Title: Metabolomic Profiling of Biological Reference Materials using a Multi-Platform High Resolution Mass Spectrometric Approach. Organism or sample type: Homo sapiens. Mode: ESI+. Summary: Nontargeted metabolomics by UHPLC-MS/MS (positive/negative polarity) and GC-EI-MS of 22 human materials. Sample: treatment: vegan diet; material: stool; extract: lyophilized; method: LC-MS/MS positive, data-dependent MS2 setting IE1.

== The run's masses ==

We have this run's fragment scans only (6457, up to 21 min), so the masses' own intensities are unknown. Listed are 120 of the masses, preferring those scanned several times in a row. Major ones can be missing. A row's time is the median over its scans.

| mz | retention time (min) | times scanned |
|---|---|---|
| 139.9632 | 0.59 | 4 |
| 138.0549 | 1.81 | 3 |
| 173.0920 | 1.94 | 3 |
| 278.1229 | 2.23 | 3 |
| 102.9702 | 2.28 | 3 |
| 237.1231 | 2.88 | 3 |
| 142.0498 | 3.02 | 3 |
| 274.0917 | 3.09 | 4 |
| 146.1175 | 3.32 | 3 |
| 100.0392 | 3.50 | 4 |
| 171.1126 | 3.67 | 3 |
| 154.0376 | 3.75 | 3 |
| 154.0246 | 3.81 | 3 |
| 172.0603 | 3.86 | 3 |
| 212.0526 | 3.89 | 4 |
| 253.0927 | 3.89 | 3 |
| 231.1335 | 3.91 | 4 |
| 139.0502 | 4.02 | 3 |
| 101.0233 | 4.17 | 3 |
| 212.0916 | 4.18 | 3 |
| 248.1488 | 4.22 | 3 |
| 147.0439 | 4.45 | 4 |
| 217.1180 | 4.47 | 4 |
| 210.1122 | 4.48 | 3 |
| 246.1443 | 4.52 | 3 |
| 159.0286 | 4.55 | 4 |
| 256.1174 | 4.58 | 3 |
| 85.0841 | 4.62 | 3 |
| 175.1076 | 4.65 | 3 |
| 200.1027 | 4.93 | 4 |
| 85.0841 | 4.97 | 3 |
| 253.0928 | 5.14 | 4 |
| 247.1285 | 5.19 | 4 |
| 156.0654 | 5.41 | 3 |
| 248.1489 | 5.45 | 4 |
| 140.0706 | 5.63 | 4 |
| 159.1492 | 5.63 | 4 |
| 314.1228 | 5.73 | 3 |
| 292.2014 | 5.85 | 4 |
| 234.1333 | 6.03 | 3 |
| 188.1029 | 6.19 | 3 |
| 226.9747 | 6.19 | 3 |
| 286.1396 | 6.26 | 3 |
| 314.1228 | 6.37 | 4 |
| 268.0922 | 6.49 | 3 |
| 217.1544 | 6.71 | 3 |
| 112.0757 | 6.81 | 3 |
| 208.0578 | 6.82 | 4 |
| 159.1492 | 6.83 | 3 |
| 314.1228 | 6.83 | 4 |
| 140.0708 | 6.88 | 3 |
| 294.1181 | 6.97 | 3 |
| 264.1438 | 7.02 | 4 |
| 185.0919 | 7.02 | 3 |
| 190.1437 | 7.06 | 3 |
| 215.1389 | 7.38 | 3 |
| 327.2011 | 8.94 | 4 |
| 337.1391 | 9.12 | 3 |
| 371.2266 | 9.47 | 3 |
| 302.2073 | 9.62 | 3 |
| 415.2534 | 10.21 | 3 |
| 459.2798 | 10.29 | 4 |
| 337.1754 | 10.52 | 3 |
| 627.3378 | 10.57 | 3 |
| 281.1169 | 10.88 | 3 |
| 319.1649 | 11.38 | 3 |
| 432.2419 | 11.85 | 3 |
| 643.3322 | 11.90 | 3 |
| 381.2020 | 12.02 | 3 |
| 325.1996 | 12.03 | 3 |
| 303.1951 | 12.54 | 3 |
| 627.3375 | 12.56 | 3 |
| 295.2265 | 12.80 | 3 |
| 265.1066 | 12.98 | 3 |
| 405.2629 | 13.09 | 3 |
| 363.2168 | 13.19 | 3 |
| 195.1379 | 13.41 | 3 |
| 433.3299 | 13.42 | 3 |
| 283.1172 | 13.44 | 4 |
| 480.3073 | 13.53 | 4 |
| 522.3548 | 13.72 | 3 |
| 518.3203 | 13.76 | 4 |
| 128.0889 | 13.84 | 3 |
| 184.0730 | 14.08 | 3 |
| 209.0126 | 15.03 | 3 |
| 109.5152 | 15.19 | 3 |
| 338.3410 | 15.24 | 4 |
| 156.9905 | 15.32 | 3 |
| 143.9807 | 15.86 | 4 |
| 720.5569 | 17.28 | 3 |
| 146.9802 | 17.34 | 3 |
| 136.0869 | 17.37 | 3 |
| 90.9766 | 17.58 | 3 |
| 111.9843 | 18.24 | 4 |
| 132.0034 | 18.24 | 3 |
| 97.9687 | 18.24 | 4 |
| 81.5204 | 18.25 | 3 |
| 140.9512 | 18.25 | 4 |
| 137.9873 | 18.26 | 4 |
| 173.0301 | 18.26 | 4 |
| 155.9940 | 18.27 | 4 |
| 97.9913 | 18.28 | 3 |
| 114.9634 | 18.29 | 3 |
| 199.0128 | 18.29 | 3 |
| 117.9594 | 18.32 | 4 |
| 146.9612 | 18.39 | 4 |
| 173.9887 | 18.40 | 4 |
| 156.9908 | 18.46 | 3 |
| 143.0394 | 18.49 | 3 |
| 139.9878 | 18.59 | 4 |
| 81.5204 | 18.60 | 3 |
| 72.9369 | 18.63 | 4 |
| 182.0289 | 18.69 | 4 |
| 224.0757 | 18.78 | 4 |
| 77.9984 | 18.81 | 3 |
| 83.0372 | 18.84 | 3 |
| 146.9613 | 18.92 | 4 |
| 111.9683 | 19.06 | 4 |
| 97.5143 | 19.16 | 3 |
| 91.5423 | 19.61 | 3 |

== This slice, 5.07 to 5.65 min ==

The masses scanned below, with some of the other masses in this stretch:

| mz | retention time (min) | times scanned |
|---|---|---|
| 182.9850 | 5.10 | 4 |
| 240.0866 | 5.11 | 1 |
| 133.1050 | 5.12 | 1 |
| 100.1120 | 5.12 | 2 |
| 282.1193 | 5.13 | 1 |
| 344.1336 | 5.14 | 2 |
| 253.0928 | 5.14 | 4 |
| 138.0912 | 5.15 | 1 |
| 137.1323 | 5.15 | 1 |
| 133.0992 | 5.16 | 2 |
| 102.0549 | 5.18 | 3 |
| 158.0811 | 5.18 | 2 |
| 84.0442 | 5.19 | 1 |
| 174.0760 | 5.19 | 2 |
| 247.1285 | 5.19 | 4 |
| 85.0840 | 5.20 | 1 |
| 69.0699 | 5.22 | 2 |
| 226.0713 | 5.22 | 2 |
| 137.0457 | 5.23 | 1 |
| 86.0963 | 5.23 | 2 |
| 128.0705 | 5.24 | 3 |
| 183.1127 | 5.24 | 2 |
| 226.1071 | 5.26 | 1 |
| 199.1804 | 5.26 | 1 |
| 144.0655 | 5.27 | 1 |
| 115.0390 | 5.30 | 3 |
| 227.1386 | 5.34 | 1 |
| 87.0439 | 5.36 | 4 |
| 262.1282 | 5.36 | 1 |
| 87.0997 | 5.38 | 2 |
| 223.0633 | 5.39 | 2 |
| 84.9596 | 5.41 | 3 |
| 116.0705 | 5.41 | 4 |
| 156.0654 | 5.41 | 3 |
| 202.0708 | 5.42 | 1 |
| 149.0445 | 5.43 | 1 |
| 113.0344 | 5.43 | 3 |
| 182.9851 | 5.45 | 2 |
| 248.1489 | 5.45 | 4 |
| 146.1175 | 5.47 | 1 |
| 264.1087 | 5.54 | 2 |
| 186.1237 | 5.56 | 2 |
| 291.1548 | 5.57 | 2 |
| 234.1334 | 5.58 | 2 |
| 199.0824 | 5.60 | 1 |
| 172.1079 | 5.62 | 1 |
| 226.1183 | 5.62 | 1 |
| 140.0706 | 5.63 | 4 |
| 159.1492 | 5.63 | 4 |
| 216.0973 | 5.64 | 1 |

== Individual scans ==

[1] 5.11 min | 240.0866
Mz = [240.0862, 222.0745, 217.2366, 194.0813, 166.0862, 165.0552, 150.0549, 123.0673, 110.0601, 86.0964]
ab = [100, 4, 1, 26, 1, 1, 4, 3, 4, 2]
C11H14NO5+; most likely C11H13NO5 as [M+H]+. No structure assigned. Class: Carboxylic acids and derivatives.
Assigned peaks:
240.0862 C11H14NO5+ precursor
194.0813 C10H12NO3+ (loss of CH2O2)
166.0862 C9H12NO2+ (loss of C2H2O3)
165.0552 C9H9O3+ (loss of C2H5NO2)
150.0549 C8H8NO2+ (loss of C3H6O3)
110.0601 C6H8NO+ (loss of C5H6O4)
Ranked candidates for C11H13NO5 [M+H]+:
CC(C(=O)O)N1C(=O)C2C3CCC(O3)C2C1=O 16%
not listed 84%

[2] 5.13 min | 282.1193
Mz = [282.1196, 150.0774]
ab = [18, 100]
Ion formula C11H16N5O4+; adduct and structure open.
Assigned peaks:
282.1196 C11H16N5O4+ precursor
150.0774 C6H8N5+ (loss of C5H8O4)

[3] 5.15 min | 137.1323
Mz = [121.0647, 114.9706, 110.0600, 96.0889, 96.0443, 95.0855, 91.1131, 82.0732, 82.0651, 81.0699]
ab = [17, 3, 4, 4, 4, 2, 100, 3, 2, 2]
Best ion formula, uncertain: C10H17+. Some main peaks are unassigned, so the spectrum may be mixed.

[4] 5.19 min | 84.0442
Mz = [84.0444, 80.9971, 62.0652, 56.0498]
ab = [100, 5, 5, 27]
C4H6NO+; most likely C4H5NO as [M+H]+. No structure assigned.
Assigned peaks:
84.0444 C4H6NO+ precursor
56.0498 C3H6N+ (loss of CO)

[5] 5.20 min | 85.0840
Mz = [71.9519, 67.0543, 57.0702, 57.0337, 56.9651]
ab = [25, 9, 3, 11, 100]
Best ion formula, uncertain: C5H10N+. What was isolated is the M+1 isotope of that ion.

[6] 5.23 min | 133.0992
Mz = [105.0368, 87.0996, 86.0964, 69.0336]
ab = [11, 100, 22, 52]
Formula: undetermined. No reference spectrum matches.

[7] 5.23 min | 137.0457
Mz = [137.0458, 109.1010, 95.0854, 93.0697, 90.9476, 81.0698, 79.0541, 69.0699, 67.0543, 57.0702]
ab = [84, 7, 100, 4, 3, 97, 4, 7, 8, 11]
C5H5N4O+; most likely C5H4N4O as [M+H]+. No structure assigned. Some main peaks are unassigned, so the spectrum may be mixed.

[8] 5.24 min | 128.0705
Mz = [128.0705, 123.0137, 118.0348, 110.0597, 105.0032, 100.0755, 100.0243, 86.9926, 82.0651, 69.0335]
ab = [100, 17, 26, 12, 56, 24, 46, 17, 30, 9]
Best ion formula, uncertain: C6H10NO2+.

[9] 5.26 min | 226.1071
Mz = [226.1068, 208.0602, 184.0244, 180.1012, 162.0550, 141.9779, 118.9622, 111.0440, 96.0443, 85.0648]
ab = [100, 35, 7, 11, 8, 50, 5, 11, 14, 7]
Best ion formula, uncertain: C11H16NO4+. This spectrum alone may not be enough to confirm it.

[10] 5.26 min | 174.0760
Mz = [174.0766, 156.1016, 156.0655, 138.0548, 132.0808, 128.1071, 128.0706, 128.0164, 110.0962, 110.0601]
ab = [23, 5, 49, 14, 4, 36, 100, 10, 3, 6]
C7H12NO4+; most likely C7H11NO4 as [M+H]+. No structure assigned.
Assigned peaks:
174.0766 C7H12NO4+ precursor
156.0655 C7H10NO3+ (loss of H2O)
138.0548 C7H8NO2+ (loss of 2 H2O)
128.0706 C6H10NO2+ (loss of CH2O2)
110.0601 C6H8NO+ (loss of CH2O2 + H2O)

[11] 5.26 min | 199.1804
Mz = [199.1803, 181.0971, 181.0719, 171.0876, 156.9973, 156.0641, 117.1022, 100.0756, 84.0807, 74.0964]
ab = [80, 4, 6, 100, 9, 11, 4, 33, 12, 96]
C11H23N2O+; most likely C11H22N2O as [M+H]+. No structure assigned. Class: Organic carbonic acids and derivatives.
Assigned peaks:
199.1803 C11H23N2O+ precursor
100.0756 C5H10NO+ (loss of C6H13N)
84.0807 C5H10N+ (loss of C6H13NO)
74.0964 C4H12N+ (loss of C7H11NO)
Ranked candidates for C11H22N2O [M+H]+:
3-cyclohexyl-1,1-diethylurea, CCN(CC)C(=O)NC1CCCCC1 19%
3-(cyclopentylmethyl)-1,1-diethylurea, CCN(CC)C(=O)NCC1CCCC1 4%
not listed 77%

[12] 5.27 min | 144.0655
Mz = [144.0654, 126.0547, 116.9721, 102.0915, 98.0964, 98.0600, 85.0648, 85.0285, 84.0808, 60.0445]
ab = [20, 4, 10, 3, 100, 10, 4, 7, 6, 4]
Ion formula C6H10NO3+; adduct and structure open. Some main peaks are unassigned, so the spectrum may be mixed.

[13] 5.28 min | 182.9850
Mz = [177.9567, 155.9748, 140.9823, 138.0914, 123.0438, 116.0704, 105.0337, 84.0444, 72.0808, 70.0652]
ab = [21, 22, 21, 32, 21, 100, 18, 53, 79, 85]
Precursor loses HCN to 155.9748. Formula: undetermined. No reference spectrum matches.

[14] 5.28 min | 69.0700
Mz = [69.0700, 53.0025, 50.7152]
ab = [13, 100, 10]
Best ion formula, uncertain: C5H9+. A better scan would help confirm this.

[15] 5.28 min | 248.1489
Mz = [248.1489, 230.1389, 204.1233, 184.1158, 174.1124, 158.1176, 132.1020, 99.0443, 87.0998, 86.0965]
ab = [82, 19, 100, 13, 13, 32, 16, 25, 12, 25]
C11H22NO5+; most likely C11H21NO5 as [M+H]+. No structure assigned.
Assigned peaks:
248.1489 C11H22NO5+ precursor
230.1389 C11H20NO4+ (loss of H2O)
204.1233 C9H18NO4+ (loss of C2H4O)
174.1124 C8H16NO3+ (loss of C3H6O2)
158.1176 C8H16NO2+ (loss of C3H6O3)
132.1020 C6H14NO2+ (loss of C5H8O3)
99.0443 C5H7O2+ (loss of C6H15NO3)
86.0965 C5H12N+ (loss of C6H10O5)

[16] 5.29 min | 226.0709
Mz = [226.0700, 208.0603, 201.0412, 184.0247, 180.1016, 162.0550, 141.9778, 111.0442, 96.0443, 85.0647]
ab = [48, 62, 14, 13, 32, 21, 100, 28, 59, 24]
Best ion formula, uncertain: C10H12NO5+. This spectrum alone may not be enough to confirm it.
Assigned peaks:
226.0700 C10H12NO5+ precursor
208.0603 C10H10NO4+ (loss of H2O)
184.0247 C7H6NO5+ (loss of C3H6)
162.0550 C9H8NO2+ (loss of CH2O2 + H2O)
141.9778 C4NO5+ (loss of C6H12)
111.0442 C6H7O2+ (loss of C4H5NO3)
96.0443 C5H6NO+ (loss of C5H6O4)
85.0647 C5H9O+ (loss of C5H3NO4)

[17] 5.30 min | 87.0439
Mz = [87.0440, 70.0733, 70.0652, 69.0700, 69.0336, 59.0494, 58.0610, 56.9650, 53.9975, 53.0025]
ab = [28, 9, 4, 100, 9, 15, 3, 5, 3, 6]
Ion formula C4H7O2+; adduct and structure open. A better scan would help confirm this.

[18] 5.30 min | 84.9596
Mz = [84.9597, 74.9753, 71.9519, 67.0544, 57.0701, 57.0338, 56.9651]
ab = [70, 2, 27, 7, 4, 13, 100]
Precursor loses CO to 56.9651. Formula: undetermined. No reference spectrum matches.

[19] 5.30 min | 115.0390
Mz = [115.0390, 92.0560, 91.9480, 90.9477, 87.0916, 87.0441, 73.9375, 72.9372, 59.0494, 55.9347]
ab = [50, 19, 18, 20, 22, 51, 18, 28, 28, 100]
Ion formula C5H7O3+; adduct and structure open. A better scan would help confirm this. Some main peaks are unassigned, so the spectrum may be mixed.

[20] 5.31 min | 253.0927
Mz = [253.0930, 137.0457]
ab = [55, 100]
Tentatively Deoxyinosine, O=c1[nH]cnc2c1ncn2C1CC(O)C(CO)O1 or a related isomer (C10H12N4O4, [M+H]+).
Assigned peaks:
253.0930 C10H13N4O4+ precursor
137.0457 C5H5N4O+ (loss of C5H8O3)
Ranked candidates for C10H12N4O4 [M+H]+:
Deoxyinosine, O=c1[nH]cnc2c1ncn2C1CC(O)C(CO)O1 18%
O=c1[nH]cnc2c1ncn2C1COC(CO)C1O 3%
not listed 79%

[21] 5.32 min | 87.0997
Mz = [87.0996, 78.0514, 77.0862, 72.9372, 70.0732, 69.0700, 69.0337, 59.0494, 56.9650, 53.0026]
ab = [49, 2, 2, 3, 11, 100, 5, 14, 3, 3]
Ion formula C5H12N+; adduct and structure open. What was isolated is the M+1 isotope of that ion.

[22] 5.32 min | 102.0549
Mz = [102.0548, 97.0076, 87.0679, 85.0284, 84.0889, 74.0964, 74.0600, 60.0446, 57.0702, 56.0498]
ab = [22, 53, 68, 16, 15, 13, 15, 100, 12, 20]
Ion formula C4H8NO2+; adduct and structure open.

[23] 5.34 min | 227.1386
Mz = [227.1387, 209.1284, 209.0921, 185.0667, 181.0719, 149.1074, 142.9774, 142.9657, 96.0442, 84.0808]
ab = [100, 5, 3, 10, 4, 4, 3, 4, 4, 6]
Best ion formula, uncertain: C11H19N2O3+.

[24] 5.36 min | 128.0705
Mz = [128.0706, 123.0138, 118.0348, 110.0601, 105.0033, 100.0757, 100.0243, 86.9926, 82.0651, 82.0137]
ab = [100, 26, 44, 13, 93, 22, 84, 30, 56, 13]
Best ion formula, uncertain: C6H10NO2+.

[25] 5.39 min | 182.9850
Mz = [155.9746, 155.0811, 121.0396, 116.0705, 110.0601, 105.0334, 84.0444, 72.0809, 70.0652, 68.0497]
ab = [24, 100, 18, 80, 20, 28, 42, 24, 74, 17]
Precursor loses HCN to 155.9746. Formula: undetermined. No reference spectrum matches.

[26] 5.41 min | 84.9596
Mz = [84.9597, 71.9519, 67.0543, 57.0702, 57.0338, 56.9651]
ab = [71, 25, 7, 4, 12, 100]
Precursor loses CO to 56.9651. Formula: undetermined. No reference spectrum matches.

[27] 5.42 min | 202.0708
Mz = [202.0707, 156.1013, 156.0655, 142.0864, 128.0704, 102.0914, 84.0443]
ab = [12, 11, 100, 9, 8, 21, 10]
C8H12NO5+; most likely C8H11NO5 as [M+H]+. No structure assigned. Class: Carboxylic acids and derivatives.
Assigned peaks:
202.0707 C8H12NO5+ precursor
156.0655 C7H10NO3+ (loss of CH2O2)
128.0704 C6H10NO2+ (loss of C2H2O3)
102.0914 C5H12NO+ (loss of C3O4)
84.0443 C4H6NO+ (loss of C4H6O4)
Ranked candidates for C8H11NO5 [M+H]+:
1-(1-carboxyethyl)-5-oxopyrrolidine-2-carboxylic acid, CC(C(=O)O)N1C(=O)CCC1C(=O)O 43%
1-(2-carboxyethyl)-5-oxopyrrolidine-2-carboxylic acid, O=C(O)CCN1C(=O)CCC1C(=O)O 5%
not listed 52%

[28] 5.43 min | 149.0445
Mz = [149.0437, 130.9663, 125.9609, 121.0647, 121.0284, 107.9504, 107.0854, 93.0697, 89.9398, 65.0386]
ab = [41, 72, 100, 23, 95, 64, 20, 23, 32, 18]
Formula: undetermined. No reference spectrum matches.

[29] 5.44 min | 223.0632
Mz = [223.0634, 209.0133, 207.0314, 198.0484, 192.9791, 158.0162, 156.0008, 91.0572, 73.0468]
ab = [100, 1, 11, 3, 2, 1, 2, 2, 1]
Likely siloxane background ion.

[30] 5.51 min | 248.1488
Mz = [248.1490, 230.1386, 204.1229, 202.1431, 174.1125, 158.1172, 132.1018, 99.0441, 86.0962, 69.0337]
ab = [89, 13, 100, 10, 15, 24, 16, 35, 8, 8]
C11H22NO5+; most likely C11H21NO5 as [M+H]+. No structure assigned. Class: Carboxylic acids and derivatives.
Assigned peaks:
248.1490 C11H22NO5+ precursor
230.1386 C11H20NO4+ (loss of H2O)
204.1229 C9H18NO4+ (loss of C2H4O)
202.1431 C10H20NO3+ (loss of CH2O2)
174.1125 C8H16NO3+ (loss of C3H6O2)
158.1172 C8H16NO2+ (loss of C3H6O3)
132.1018 C6H14NO2+ (loss of C5H8O3)
99.0441 C5H7O2+ (loss of C6H15NO3)
86.0962 C5H12N+ (loss of C6H10O5)
69.0337 C4H5O+ (loss of C7H17NO4)

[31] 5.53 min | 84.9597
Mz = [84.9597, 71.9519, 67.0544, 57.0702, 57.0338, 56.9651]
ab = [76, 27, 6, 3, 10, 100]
Precursor loses CO to 56.9651. Formula: undetermined. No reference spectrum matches.

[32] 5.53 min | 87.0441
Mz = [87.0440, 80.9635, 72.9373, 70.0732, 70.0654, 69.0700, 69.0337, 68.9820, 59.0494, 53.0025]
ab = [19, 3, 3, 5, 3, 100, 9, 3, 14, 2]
Ion formula C4H7O2+; adduct and structure open. A better scan would help confirm this.

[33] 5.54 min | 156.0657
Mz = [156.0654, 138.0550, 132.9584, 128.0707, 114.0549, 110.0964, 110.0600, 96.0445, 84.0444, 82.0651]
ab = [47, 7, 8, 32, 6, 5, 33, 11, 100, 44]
Ion formula C7H10NO3+; adduct and structure open.
Assigned peaks:
156.0654 C7H10NO3+ precursor
138.0550 C7H8NO2+ (loss of H2O)
128.0707 C6H10NO2+ (loss of CO)
114.0549 C5H8NO2+ (loss of C2H2O)
110.0600 C6H8NO+ (loss of CH2O2)
96.0445 C5H6NO+ (loss of C2H4O2)
84.0444 C4H6NO+ (loss of C3H4O2)
82.0651 C5H8N+ (loss of C2H2O3)

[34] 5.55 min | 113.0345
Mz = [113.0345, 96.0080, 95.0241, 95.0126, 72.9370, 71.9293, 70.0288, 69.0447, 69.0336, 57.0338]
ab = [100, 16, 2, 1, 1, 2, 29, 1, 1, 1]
C4H4N2O2, seen as [M+H]+. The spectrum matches Uracil, O=c1cc[nH]c(=O)[nH]1 (MSI level 2). Belongs to Diazines.
Assigned peaks:
113.0345 C4H5N2O2+ precursor
96.0080 C4H2NO2+ (loss of NH3)
95.0241 C4H3N2O+ (loss of H2O)
70.0288 C3H4NO+ (loss of HNCO)
69.0447 C3H5N2+ (loss of CO2)

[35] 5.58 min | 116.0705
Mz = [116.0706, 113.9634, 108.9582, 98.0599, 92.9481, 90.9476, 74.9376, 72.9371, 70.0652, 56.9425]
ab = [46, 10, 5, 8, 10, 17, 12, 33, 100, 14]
Ion formula C5H10NO2+; adduct and structure open. Class: Carboxylic acids and derivatives. May be an in-source fragment.
Assigned peaks:
116.0706 C5H10NO2+ precursor
98.0599 C5H8NO+ (loss of H2O)
70.0652 C4H8N+ (loss of CH2O2)

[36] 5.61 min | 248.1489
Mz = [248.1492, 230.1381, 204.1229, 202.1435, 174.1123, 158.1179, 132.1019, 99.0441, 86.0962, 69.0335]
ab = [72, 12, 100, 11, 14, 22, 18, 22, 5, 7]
C11H22NO5+; most likely C11H21NO5 as [M+H]+. No structure assigned. Class: Carboxylic acids and derivatives.
Assigned peaks:
248.1492 C11H22NO5+ precursor
230.1381 C11H20NO4+ (loss of H2O)
204.1229 C9H18NO4+ (loss of C2H4O)
202.1435 C10H20NO3+ (loss of CH2O2)
174.1123 C8H16NO3+ (loss of C3H6O2)
158.1179 C8H16NO2+ (loss of C3H6O3)
132.1019 C6H14NO2+ (loss of C5H8O3)
99.0441 C5H7O2+ (loss of C6H15NO3)
86.0962 C5H12N+ (loss of C6H10O5)
69.0335 C4H5O+ (loss of C7H17NO4)

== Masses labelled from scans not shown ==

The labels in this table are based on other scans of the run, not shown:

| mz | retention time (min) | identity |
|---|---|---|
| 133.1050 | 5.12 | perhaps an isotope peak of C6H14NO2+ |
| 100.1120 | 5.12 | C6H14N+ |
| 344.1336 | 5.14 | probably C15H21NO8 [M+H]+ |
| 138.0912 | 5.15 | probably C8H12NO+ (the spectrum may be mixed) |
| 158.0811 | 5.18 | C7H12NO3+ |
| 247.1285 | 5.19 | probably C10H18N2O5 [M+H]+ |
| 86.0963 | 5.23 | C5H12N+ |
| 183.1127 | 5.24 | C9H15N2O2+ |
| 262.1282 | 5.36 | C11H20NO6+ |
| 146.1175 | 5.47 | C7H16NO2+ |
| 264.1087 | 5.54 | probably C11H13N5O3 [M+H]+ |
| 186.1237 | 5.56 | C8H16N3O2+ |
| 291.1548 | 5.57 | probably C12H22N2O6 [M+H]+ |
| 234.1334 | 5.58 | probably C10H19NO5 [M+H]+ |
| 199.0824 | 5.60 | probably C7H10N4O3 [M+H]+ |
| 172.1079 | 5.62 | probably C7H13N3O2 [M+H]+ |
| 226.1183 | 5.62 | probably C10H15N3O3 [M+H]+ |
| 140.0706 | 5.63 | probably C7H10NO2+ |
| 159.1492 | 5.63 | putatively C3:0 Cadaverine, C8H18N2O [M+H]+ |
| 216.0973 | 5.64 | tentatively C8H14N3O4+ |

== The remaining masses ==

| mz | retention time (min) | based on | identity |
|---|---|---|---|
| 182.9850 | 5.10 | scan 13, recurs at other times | not assigned (perhaps background, or a peak's tail) |
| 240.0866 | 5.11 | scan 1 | probably C11H13NO5 [M+H]+ |
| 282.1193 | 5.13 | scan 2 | C11H16N5O4+ |
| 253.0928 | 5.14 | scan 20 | tentatively Deoxyinosine or an isomer, C10H12N4O4 [M+H]+ |
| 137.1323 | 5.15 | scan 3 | tentatively C10H17+ (the spectrum may be mixed) |
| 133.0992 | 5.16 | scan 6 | not assigned |
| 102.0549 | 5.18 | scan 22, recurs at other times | probably C4H8NO2+ (perhaps background, or a peak's tail) |
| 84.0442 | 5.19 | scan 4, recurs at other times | probably C4H5NO [M+H]+ (perhaps background, or a peak's tail) |
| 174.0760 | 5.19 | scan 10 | probably C7H11NO4 [M+H]+ |
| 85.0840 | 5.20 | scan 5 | perhaps an isotope peak of C5H10N+ |
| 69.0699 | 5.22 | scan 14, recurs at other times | tentatively C5H9+ (perhaps background, or a peak's tail) |
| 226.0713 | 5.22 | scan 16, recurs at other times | tentatively C10H12NO5+ (perhaps background, or a peak's tail) |
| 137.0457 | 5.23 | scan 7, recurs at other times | probably C5H4N4O [M+H]+ (the spectrum may be mixed) (perhaps background, or a peak's tail) |
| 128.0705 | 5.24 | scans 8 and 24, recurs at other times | tentatively C6H10NO2+ (perhaps background, or a peak's tail) |
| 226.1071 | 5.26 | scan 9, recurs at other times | tentatively C11H16NO4+ (perhaps background, or a peak's tail) |
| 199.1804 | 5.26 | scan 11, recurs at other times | probably C11H22N2O [M+H]+ (perhaps background, or a peak's tail) |
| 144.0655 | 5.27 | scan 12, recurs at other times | probably C6H10NO3+ (the spectrum may be mixed) (perhaps background, or a peak's tail) |
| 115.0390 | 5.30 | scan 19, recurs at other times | probably C5H7O3+ (the spectrum may be mixed) (perhaps background, or a peak's tail) |
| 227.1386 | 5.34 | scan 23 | tentatively C11H19N2O3+ |
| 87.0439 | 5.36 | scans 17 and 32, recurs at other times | probably C4H7O2+ (perhaps background, or a peak's tail) |
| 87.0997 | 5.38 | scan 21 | perhaps an isotope peak of C5H12N+ |
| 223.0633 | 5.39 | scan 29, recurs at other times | probably a siloxane background ion (perhaps background, or a peak's tail) |
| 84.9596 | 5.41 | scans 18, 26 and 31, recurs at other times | not assigned (perhaps background, or a peak's tail) |
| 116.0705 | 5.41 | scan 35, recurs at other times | C5H10NO2+ (perhaps background, or a peak's tail) |
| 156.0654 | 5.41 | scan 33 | C7H10NO3+ |
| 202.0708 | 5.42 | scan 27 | probably C8H11NO5 [M+H]+ |
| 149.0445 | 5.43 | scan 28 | not assigned |
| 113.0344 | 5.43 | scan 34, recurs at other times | putatively Uracil, C4H4N2O2 [M+H]+ (perhaps background, or a peak's tail) |
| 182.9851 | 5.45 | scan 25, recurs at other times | not assigned (perhaps background, or a peak's tail) |
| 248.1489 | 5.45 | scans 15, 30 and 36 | probably C11H21NO5 [M+H]+ |